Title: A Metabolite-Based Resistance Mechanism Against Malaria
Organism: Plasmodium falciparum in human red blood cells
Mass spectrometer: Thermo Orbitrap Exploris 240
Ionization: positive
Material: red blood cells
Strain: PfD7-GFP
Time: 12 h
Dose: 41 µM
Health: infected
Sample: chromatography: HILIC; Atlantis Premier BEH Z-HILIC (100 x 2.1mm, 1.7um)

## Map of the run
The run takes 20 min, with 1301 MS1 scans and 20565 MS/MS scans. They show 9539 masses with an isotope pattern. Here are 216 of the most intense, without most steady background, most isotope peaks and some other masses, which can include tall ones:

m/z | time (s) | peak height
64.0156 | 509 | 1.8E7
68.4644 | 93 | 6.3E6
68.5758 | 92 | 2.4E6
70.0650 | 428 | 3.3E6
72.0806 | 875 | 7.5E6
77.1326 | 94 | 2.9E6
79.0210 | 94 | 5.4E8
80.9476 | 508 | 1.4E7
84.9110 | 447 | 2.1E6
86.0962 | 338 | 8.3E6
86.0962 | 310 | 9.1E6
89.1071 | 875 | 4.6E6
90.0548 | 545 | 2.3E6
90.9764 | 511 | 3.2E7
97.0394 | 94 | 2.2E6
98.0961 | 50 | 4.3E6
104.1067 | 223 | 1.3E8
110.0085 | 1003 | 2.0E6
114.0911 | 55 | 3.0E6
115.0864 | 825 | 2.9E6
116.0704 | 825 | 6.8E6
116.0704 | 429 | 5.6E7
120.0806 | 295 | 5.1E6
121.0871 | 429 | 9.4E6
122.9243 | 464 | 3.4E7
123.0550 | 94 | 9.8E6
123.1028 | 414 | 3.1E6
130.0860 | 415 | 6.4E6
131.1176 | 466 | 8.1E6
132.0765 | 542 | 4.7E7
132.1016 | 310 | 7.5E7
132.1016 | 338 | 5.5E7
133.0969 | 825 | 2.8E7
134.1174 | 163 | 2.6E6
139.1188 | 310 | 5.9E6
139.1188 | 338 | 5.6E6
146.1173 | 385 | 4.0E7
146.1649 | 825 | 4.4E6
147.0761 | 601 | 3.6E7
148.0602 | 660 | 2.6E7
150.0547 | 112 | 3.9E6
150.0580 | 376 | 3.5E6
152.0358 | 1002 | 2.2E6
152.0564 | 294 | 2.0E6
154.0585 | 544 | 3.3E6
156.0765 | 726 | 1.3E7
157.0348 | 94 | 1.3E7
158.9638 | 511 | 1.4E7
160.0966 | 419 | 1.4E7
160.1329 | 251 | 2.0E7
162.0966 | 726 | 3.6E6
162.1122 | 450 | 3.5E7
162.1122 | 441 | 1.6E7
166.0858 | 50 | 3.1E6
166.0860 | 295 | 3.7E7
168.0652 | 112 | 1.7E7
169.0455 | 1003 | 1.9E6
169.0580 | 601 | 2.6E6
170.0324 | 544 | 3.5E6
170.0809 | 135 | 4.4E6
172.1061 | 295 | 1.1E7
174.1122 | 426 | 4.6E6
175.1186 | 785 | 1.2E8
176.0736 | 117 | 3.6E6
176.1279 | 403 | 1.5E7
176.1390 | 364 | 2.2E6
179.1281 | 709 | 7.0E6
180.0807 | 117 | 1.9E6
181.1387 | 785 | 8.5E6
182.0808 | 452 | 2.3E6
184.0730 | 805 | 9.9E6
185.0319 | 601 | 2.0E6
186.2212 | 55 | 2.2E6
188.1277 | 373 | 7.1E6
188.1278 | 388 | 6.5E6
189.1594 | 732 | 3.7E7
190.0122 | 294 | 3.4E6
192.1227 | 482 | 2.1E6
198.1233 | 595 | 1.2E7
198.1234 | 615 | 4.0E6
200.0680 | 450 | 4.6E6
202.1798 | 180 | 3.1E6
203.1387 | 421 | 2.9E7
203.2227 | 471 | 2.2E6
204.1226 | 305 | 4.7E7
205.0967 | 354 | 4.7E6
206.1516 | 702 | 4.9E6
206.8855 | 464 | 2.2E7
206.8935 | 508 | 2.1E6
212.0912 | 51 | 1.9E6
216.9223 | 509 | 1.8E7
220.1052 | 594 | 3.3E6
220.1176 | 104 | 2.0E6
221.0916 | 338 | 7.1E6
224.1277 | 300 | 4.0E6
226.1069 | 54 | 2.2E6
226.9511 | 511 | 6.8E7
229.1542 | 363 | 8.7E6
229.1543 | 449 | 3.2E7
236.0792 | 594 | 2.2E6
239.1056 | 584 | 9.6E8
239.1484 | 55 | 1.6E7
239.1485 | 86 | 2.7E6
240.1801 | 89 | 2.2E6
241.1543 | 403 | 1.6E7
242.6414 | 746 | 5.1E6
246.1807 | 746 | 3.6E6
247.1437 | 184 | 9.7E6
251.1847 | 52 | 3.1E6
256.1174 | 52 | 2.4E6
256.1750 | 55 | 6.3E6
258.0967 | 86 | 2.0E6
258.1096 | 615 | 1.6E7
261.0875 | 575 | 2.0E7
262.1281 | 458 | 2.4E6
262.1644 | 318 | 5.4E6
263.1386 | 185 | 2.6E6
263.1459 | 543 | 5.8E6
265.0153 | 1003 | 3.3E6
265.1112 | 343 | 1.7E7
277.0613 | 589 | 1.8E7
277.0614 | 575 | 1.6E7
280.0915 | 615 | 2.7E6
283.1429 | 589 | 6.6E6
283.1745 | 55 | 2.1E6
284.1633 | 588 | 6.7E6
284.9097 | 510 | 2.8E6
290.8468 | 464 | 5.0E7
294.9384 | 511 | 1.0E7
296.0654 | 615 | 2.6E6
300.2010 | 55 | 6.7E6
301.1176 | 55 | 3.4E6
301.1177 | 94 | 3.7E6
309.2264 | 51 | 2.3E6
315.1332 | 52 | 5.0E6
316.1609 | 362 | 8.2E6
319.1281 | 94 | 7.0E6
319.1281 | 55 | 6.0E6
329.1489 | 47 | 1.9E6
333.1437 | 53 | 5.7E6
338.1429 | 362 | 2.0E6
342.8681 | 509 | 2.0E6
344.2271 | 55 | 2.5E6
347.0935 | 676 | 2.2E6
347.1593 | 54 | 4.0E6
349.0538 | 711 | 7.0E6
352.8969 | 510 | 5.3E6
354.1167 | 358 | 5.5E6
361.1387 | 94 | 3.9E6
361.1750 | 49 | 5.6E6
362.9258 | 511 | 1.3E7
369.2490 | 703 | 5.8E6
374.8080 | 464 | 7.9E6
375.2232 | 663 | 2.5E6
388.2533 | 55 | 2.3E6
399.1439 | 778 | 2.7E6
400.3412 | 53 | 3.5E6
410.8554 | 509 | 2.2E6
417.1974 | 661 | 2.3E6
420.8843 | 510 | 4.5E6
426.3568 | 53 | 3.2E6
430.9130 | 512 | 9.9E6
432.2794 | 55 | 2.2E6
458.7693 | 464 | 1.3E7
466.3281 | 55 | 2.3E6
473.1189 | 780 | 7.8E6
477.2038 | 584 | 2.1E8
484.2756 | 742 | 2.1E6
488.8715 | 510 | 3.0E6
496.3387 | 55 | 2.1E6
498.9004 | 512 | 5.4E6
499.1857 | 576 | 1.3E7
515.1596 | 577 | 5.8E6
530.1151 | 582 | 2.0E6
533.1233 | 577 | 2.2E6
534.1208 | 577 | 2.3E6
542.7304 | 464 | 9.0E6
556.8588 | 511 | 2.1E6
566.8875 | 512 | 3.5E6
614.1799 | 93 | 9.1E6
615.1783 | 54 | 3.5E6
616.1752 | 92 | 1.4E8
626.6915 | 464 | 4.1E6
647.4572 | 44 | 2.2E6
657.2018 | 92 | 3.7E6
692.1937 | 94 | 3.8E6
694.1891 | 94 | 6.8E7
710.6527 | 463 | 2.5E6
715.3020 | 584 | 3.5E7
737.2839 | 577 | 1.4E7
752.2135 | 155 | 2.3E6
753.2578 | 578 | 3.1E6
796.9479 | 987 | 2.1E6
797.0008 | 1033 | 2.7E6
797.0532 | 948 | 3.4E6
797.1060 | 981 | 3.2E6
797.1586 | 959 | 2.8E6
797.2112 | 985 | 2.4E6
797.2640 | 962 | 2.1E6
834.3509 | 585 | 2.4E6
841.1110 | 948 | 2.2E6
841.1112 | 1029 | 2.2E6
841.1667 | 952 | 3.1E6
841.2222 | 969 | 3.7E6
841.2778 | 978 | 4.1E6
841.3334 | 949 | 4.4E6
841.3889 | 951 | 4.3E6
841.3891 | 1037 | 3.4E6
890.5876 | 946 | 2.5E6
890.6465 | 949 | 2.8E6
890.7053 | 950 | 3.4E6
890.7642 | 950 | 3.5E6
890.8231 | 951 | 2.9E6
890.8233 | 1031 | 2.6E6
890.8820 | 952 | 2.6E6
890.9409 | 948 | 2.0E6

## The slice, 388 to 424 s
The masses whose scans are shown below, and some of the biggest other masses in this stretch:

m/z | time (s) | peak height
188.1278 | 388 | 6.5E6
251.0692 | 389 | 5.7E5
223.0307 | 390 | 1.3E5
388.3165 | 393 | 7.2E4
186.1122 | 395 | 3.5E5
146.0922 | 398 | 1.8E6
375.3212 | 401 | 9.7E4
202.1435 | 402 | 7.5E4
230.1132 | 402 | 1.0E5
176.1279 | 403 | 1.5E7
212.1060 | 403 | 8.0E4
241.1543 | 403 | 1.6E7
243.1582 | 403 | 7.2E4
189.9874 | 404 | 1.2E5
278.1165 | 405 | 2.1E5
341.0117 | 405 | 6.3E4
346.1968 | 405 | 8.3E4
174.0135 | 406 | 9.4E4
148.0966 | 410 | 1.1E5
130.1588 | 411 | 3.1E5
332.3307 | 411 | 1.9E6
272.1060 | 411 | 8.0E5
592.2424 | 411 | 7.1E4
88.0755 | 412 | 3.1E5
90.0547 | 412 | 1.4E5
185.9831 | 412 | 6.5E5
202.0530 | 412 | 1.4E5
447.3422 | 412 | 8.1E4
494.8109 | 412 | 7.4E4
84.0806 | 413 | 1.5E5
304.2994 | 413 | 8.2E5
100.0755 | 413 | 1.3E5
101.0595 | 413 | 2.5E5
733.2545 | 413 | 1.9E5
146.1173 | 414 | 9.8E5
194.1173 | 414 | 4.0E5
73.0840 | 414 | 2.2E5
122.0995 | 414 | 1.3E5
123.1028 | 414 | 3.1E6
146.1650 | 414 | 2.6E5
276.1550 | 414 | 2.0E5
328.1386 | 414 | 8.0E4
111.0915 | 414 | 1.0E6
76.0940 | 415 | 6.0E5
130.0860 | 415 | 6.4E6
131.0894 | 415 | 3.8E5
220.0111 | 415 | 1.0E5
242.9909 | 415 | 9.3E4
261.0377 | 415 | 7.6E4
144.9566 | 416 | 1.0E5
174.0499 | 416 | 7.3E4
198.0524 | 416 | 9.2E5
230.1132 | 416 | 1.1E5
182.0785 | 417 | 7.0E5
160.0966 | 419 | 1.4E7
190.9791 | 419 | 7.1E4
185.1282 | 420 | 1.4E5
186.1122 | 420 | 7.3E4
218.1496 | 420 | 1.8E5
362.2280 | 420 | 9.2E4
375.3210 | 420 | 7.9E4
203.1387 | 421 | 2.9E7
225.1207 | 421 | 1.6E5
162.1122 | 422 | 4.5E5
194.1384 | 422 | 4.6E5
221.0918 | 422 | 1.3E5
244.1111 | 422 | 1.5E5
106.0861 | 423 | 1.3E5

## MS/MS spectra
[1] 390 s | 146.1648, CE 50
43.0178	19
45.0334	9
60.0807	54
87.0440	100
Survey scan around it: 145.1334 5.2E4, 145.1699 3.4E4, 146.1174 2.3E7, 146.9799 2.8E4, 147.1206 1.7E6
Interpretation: Ion formula C7H20N3+; adduct and structure open. The spectrum may be mixed.

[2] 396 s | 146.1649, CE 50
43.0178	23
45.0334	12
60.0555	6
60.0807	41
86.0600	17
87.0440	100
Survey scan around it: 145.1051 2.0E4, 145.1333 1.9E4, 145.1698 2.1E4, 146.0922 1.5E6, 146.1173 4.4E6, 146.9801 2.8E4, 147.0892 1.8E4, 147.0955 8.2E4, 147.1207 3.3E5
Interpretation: Ion formula C7H20N3+; adduct and structure open. The spectrum may be mixed.

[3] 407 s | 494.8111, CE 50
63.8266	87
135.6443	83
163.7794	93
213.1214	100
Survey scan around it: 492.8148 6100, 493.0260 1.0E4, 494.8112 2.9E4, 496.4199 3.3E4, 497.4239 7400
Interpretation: Reads as inorganic or metal-containing ion. A better scan would help confirm this.

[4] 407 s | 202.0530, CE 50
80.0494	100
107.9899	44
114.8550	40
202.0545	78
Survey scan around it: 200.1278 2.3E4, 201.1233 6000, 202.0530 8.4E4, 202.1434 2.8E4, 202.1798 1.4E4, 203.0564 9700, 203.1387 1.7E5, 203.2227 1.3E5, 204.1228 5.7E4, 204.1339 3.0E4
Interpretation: Ion formula C8H12NO3S+; adduct and structure open. A better scan would help confirm this.
Annotated peaks: 202.0545: C8H12NO3S+ (precursor); 80.0494: C5H6N+
Ranked candidates for C8H11NO3S [M+H]+: 3-pyridin-1-ium-1-ylpropane-1-sulfonic acid, O=S(=O)([O-])CCC[n+]1ccccc1 (13%); something else (87%)

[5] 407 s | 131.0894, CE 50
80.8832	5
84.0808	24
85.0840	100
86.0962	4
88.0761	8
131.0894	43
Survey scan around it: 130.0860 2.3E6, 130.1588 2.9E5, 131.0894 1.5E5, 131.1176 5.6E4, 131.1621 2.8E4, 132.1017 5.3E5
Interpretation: Ion formula C6H12NO2+; adduct and structure open. The selected precursor is its M+1 isotope peak.

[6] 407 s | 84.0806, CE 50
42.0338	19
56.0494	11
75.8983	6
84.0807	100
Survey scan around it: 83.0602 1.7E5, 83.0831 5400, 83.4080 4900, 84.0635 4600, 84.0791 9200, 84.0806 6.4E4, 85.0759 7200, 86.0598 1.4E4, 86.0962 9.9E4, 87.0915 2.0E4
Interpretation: C5H10N+; most likely C5H9N as [M+H]+. No structure assigned.
Annotated peaks: 84.0807: C5H10N+ (precursor); 56.0494: C3H6N+ (loss of C2H4); 42.0338: C2H4N+ (loss of C3H6)
Ranked candidates for C5H9N [M+H]+: Pentanenitrile, CCCCC#N (35%); 2-Methylbutyronitrile, CCC(C)C#N (4%); something else (61%)

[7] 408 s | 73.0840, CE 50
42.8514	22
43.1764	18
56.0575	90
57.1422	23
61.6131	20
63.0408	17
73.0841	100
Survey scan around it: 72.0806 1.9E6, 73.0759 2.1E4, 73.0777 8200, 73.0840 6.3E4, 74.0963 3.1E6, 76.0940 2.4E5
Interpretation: Ion formula C4H10N+; adduct and structure open. The selected precursor is its M+1 isotope peak.

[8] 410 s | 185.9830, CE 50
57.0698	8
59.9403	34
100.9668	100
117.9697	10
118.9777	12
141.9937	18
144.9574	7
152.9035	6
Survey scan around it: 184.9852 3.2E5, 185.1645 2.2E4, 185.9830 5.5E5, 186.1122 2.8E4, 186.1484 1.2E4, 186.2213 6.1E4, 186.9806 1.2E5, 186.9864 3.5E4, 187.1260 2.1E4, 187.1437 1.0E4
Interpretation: Reads as inorganic or metal-containing ion.

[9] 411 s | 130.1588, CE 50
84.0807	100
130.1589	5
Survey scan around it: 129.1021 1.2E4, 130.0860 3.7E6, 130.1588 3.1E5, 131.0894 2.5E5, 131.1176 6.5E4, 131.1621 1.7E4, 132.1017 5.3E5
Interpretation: Tentative composition C8H20N+. Much of the strong signal is not assigned to this ion. The spectrum may be mixed.

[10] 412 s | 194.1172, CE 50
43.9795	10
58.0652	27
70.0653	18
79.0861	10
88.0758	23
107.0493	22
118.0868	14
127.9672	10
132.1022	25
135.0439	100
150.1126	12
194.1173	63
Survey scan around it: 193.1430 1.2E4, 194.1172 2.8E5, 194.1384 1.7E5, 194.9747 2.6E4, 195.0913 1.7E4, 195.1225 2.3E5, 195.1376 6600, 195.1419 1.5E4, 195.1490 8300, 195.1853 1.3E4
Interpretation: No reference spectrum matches. No formula scored well. Neutral losses: C3H9N to 135.0439. Low-mass fragments fit 132.1022 C6H14NO2+, 107.0493 C7H7O+, 88.0758 C4H10NO+, 70.0653 C4H8N+, 58.0652 C3H8N+.

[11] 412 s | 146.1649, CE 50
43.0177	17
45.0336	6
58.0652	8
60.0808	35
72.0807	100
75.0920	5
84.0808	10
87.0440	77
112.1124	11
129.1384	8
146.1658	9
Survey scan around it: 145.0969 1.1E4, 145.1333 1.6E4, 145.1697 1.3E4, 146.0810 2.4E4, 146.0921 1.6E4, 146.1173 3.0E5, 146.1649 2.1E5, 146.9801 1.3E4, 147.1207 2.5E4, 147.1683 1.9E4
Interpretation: [M+H]+ of C7H19N3, probably spermidine, NCCCCNCCCN. The spectrum may be mixed.
Annotated peaks: 146.1658: C7H20N3+ (precursor); 129.1384: C7H17N2+ (loss of NH3); 75.0920: C3H11N2+ (loss of C4H9N); 72.0807: C4H10N+ (loss of C3H10N2); 60.0808: C3H10N+ (loss of C4H10N2); 58.0652: C3H8N+ (loss of C4H12N2)
Ranked candidates for C7H19N3 [M+H]+: spermidine, NCCCCNCCCN (75%); something else (25%)

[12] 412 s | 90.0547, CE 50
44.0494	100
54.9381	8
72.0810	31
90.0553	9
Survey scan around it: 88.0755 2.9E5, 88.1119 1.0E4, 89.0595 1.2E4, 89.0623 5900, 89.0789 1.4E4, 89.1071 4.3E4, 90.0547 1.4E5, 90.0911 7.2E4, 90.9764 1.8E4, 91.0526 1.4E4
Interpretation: C3H8NO2+; most likely C3H7NO2 as [M+H]+. No structure assigned.
Annotated peaks: 90.0553: C3H8NO2+ (precursor); 44.0494: C2H6N+ (loss of CH2O2)

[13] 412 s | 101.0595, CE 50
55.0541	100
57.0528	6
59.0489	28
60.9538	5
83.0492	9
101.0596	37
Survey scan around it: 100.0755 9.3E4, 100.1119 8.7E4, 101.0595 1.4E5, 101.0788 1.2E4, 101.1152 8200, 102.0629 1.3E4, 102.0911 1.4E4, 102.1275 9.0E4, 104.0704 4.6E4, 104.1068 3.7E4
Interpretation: C5H9O2+; most likely C5H8O2 as [M+H]+. No structure assigned.
Annotated peaks: 101.0596: C5H9O2+ (precursor); 83.0492: C5H7O+ (loss of H2O); 59.0489: C3H7O+ (loss of C2H2O); 55.0541: C4H7+ (loss of CH2O2)
Ranked candidates for C5H8O2 [M+H]+: 5-valerolactone, O=C1CCCCO1 (44%); Gamma-Valerolactone, CC1CCC(=O)O1 (5%); something else (51%)

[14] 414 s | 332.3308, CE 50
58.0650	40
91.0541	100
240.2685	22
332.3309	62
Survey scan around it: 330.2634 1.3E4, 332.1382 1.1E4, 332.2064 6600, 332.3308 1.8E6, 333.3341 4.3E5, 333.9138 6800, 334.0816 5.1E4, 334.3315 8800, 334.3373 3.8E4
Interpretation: Benzyl-dimethyl-tetradecylammonium, CCCCCCCCCCCCCC[N+](C)(C)Cc1ccccc1 or a close isomer (C23H42N, [M]+).
Annotated peaks: 332.3309: C23H42N+ (precursor); 240.2685: C16H34N+ (loss of C7H8); 91.0541: C7H7+; 58.0650: C3H8N+

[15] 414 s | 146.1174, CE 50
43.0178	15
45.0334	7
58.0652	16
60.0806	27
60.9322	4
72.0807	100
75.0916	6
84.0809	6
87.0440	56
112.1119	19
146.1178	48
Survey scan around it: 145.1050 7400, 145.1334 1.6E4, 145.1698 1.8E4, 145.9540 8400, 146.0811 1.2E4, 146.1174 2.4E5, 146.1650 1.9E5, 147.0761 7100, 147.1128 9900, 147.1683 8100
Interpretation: Ion formula C7H16NO2+; adduct and structure open.
Annotated peaks: 146.1178: C7H16NO2+ (precursor); 87.0440: C4H7O2+ (loss of C3H9N); 84.0809: C5H10N+ (loss of C2H6O2); 72.0807: C4H10N+ (loss of C3H6O2); 60.0806: C3H10N+ (loss of C4H6O2); 58.0652: C3H8N+ (loss of C4H8O2); 45.0334: C2H5O+; 43.0178: C2H3O+
Ranked candidates for C7H16NO2 [M]+: 1-carboxypropan-2-yl(trimethyl)azanium, CC(CC(=O)O)[N+](C)(C)C (26%); 2-carboxypropyl(trimethyl)azanium, CC(C[N+](C)(C)C)C(=O)O (5%); Deoxycarnitine, C[N+](C)(C)CCCC(=O)O (5%); (2-hydroxy-3-oxobutyl)-trimethylazanium, CC(=O)C(O)C[N+](C)(C)C (4%); 1-acetyloxyethyl(trimethyl)azanium, CC(=O)OC(C)[N+](C)(C)C (4%); something else (56%)

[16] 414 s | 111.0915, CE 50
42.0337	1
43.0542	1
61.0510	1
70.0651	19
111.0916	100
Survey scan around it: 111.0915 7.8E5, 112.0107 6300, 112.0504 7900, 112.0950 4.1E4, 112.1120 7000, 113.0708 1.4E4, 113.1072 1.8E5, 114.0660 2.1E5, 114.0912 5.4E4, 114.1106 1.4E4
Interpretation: Ion formula C6H11N2+; adduct and structure open.
Annotated peaks: 111.0916: C6H11N2+ (precursor); 70.0651: C4H8N+ (loss of C2H3N); 43.0542: C3H7+ (loss of C3H4N2); 42.0337: C2H4N+ (loss of C4H7N)

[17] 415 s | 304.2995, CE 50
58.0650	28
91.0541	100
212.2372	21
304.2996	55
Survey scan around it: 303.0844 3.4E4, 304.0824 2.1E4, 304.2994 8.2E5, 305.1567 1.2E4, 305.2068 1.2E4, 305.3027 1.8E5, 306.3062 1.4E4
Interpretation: Benzododecinium, CCCCCCCCCCCC[N+](C)(C)Cc1ccccc1 or a close isomer (C21H38N, [M]+). Likely class: Benzene and substituted derivatives.
Annotated peaks: 304.2996: C21H38N+ (precursor); 212.2372: C14H30N+ (loss of C7H8); 91.0541: C7H7+; 58.0650: C3H8N+

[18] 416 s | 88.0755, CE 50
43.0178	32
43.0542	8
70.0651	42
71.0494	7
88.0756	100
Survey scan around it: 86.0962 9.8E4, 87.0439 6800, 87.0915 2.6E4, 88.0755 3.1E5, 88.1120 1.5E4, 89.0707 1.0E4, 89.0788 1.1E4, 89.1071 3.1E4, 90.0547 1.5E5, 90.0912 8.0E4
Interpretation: Ion formula C4H10NO+; adduct and structure open. May be an in-source fragment.
Annotated peaks: 88.0756: C4H10NO+ (precursor); 71.0494: C4H7O+ (loss of NH3); 70.0651: C4H8N+ (loss of H2O); 43.0542: C3H7+ (loss of CH3NO); 43.0178: C2H3O+ (loss of C2H7N)

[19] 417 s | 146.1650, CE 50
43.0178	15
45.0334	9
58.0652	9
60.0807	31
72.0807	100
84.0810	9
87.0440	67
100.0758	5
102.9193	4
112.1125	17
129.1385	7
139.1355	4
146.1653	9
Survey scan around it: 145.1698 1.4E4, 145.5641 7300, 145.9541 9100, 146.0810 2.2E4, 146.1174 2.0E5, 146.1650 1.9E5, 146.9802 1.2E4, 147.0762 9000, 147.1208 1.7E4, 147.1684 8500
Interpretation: C7H19N3, seen as [M+H]+; assigned to spermidine, NCCCCNCCCN. Likely class: Organonitrogen compounds.
Annotated peaks: 146.1653: C7H20N3+ (precursor); 129.1385: C7H17N2+ (loss of NH3); 72.0807: C4H10N+ (loss of C3H10N2); 60.0807: C3H10N+ (loss of C4H10N2); 58.0652: C3H8N+ (loss of C4H12N2)
Ranked candidates for C7H19N3 [M+H]+: spermidine, NCCCCNCCCN (91%); something else (9%)

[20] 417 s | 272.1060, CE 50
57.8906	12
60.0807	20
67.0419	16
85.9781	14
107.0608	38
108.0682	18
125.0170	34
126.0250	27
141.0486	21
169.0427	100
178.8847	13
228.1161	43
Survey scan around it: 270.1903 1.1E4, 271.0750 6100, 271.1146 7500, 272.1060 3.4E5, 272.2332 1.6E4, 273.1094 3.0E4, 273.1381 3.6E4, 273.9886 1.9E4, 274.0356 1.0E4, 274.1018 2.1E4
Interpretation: Ion formula C11H18N3O3S+; adduct and structure open. Likely class: Carboxylic acids and derivatives.
Annotated peaks: 228.1161: C10H18N3OS+ (loss of CO2); 169.0427: C7H9N2OS+; 141.0486: C6H9N2S+; 126.0250: C5H6N2S+•; 125.0170: C5H5N2S+; 108.0682: C6H8N2+•; 107.0608: C6H7N2+; 60.0807: C3H10N+

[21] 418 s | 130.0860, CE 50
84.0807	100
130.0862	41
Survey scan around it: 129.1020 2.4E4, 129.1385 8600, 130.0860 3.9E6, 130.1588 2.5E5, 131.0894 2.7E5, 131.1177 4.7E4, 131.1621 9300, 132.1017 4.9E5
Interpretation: C6H12NO2+; most likely C6H11NO2 as [M+H]+. No structure assigned.
Annotated peaks: 130.0862: C6H12NO2+ (precursor); 84.0807: C5H10N+ (loss of CH2O2)
Ranked candidates for C6H11NO2 [M+H]+: Pipecolic acid, O=C(O)C1CCCCN1 (34%); something else (66%)

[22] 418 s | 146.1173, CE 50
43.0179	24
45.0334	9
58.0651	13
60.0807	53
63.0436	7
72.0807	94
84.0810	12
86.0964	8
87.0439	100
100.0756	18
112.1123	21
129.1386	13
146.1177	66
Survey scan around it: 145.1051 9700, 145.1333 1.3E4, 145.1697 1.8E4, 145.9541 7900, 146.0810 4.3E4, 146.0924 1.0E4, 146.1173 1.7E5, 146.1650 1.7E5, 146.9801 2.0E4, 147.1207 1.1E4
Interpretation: Ion formula C7H16NO2+; adduct and structure open.
Annotated peaks: 146.1177: C7H16NO2+ (precursor); 100.0756: C5H10NO+ (loss of C2H6O); 87.0439: C4H7O2+ (loss of C3H9N); 86.0964: C5H12N+ (loss of C2H4O2); 84.0810: C5H10N+ (loss of C2H6O2); 72.0807: C4H10N+ (loss of C3H6O2); 63.0436: C2H7O2+ (loss of C5H9N); 60.0807: C3H10N+ (loss of C4H6O2); 58.0651: C3H8N+ (loss of C4H8O2); 45.0334: C2H5O+; 43.0179: C2H3O+
Ranked candidates for C7H16NO2 [M]+: 1-carboxypropan-2-yl(trimethyl)azanium, CC(CC(=O)O)[N+](C)(C)C (26%); 2-carboxypropyl(trimethyl)azanium, CC(C[N+](C)(C)C)C(=O)O (5%); Deoxycarnitine, C[N+](C)(C)CCCC(=O)O (5%); (2-hydroxy-3-oxobutyl)-trimethylazanium, CC(=O)C(O)C[N+](C)(C)C (4%); 1-acetyloxyethyl(trimethyl)azanium, CC(=O)OC(C)[N+](C)(C)C (4%); something else (56%)

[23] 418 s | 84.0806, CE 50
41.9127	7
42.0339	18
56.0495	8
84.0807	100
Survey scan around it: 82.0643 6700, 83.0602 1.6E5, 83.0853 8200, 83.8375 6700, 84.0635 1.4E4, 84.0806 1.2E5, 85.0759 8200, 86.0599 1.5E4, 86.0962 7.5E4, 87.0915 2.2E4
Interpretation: C5H10N+; most likely C5H9N as [M+H]+. No structure assigned.
Annotated peaks: 84.0807: C5H10N+ (precursor); 56.0495: C3H6N+ (loss of C2H4); 42.0339: C2H4N+ (loss of C3H6)
Ranked candidates for C5H9N [M+H]+: Pentanenitrile, CCCCC#N (18%); 2-Methylbutyronitrile, CCC(C)C#N (4%); something else (78%)

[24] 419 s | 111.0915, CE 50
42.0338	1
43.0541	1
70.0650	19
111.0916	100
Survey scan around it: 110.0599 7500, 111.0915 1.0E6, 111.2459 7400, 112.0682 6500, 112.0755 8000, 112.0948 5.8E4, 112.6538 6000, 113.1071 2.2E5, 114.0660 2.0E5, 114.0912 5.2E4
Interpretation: Ion formula C6H11N2+; adduct and structure open.
Annotated peaks: 111.0916: C6H11N2+ (precursor); 70.0650: C4H8N+ (loss of C2H3N); 43.0541: C3H7+ (loss of C3H4N2); 42.0338: C2H4N+ (loss of C4H7N)

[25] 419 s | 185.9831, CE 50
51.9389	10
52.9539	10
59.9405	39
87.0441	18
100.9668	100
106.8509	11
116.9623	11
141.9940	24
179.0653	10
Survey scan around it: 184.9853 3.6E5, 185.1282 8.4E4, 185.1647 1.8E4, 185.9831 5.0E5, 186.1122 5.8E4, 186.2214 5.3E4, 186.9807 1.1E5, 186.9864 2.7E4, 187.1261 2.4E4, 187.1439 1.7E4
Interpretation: Reads as inorganic or metal-containing ion.

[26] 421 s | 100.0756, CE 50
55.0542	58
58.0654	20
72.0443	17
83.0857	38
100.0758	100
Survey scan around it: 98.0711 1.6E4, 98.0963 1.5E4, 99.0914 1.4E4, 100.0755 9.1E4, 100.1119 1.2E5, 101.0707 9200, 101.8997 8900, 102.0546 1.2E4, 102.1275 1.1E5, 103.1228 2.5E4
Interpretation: Tentative composition C5H10NO+. May be an in-source fragment. The spectrum may be mixed.
Annotated peaks: 100.0758: C5H10NO+ (precursor); 72.0443: C3H6NO+ (loss of C2H4); 58.0654: C3H8N+ (loss of C2H2O); 55.0542: C4H7+ (loss of CH3NO)

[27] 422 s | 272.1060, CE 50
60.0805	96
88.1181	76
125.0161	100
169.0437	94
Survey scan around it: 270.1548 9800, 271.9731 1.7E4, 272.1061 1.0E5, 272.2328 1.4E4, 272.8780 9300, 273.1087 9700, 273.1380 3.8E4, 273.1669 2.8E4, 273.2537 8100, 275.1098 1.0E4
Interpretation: Tentative composition C11H18N3O3S+.
Annotated peaks: 169.0437: C7H9N2OS+; 125.0161: C5H5N2S+; 60.0805: C3H10N+
Ranked candidates for C11H18N3O3S [M+H]+: CC(=O)Sc1ncc(CC(C(=O)O)[N+](C)(C)C)[nH]1 (11%); something else (89%)

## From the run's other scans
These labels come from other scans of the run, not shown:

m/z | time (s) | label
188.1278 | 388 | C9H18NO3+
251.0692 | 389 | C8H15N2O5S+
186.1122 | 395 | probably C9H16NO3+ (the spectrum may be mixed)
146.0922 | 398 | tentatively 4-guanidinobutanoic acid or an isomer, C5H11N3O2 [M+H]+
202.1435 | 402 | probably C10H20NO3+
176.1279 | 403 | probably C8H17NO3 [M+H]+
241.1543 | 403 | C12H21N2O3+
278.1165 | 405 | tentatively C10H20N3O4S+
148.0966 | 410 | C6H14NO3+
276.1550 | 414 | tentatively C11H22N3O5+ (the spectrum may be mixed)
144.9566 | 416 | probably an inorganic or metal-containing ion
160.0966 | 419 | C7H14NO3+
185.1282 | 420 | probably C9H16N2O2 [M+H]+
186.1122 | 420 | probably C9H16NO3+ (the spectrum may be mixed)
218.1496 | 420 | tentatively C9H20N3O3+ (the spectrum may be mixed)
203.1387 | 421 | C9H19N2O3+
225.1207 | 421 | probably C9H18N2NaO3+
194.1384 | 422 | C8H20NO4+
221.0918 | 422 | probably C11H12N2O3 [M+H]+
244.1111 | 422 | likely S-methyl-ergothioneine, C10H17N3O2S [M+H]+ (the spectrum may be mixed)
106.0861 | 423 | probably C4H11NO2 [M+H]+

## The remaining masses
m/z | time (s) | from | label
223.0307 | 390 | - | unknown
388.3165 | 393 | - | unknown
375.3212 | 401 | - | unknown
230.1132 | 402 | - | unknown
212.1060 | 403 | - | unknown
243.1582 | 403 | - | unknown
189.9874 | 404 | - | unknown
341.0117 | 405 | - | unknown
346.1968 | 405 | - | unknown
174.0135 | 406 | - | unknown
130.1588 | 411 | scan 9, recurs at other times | tentatively C8H20N+ (the spectrum may be mixed) (perhaps background, or a peak's tail)
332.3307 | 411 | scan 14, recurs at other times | Benzyl-dimethyl-tetradecylammonium or an isomer, C23H42N [M]+, usually a lab contaminant (perhaps background, or a peak's tail)
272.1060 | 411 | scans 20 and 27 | C11H18N3O3S+
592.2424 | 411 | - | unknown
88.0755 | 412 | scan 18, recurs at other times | C4H10NO+ (perhaps background, or a peak's tail)
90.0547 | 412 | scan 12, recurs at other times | probably C3H7NO2 [M+H]+ (perhaps background, or a peak's tail)
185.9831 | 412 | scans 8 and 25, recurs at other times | probably an inorganic or metal-containing ion (perhaps background, or a peak's tail)
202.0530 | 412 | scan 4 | probably C8H12NO3S+
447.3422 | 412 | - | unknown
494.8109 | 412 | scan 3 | probably an inorganic or metal-containing ion
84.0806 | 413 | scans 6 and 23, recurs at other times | probably C5H9N [M+H]+ (perhaps background, or a peak's tail)
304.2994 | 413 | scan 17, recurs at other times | Benzododecinium or an isomer, C21H38N [M]+, usually a lab contaminant (perhaps background, or a peak's tail)
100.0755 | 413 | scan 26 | tentatively C5H10NO+ (the spectrum may be mixed)
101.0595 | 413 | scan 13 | probably C5H8O2 [M+H]+
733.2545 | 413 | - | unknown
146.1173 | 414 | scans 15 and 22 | C7H16NO2+
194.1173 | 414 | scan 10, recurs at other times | unknown (perhaps background, or a peak's tail)
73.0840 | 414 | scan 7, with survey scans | probably an isotope peak of 72.0807
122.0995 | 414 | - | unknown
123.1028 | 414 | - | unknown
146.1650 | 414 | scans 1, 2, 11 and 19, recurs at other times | likely spermidine, C7H19N3 [M+H]+ (the spectrum may be mixed) (perhaps background, or a peak's tail)
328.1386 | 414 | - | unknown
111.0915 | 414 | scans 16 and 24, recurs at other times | C6H11N2+ (perhaps background, or a peak's tail)
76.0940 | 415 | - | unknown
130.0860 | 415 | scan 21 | probably C6H11NO2 [M+H]+
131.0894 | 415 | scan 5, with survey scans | probably an isotope peak of 130.0860
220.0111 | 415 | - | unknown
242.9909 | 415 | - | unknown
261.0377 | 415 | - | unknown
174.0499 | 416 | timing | probably [M+2Na-H]+ of the molecule that gives 130.0860 (C6H11NO2)
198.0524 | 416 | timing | probably [M+K]+ of the molecule that gives 160.0966 (C7H13NO3)
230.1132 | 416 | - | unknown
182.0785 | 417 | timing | probably [M+Na]+ of the molecule that gives 160.0966 (C7H13NO3)
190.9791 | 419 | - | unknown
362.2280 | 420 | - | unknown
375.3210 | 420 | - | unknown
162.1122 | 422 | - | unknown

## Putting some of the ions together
- At 415 s, 2 masses probably come from one molecule, C6H11NO2: 130.0860 [M+H]+ and 174.0499 [M+2Na-H]+.
- At 419 s, 3 masses probably come from one molecule, C7H13NO3: 160.0966 [M+H]+, 182.0785 [M+Na]+ and 198.0524 [M+K]+.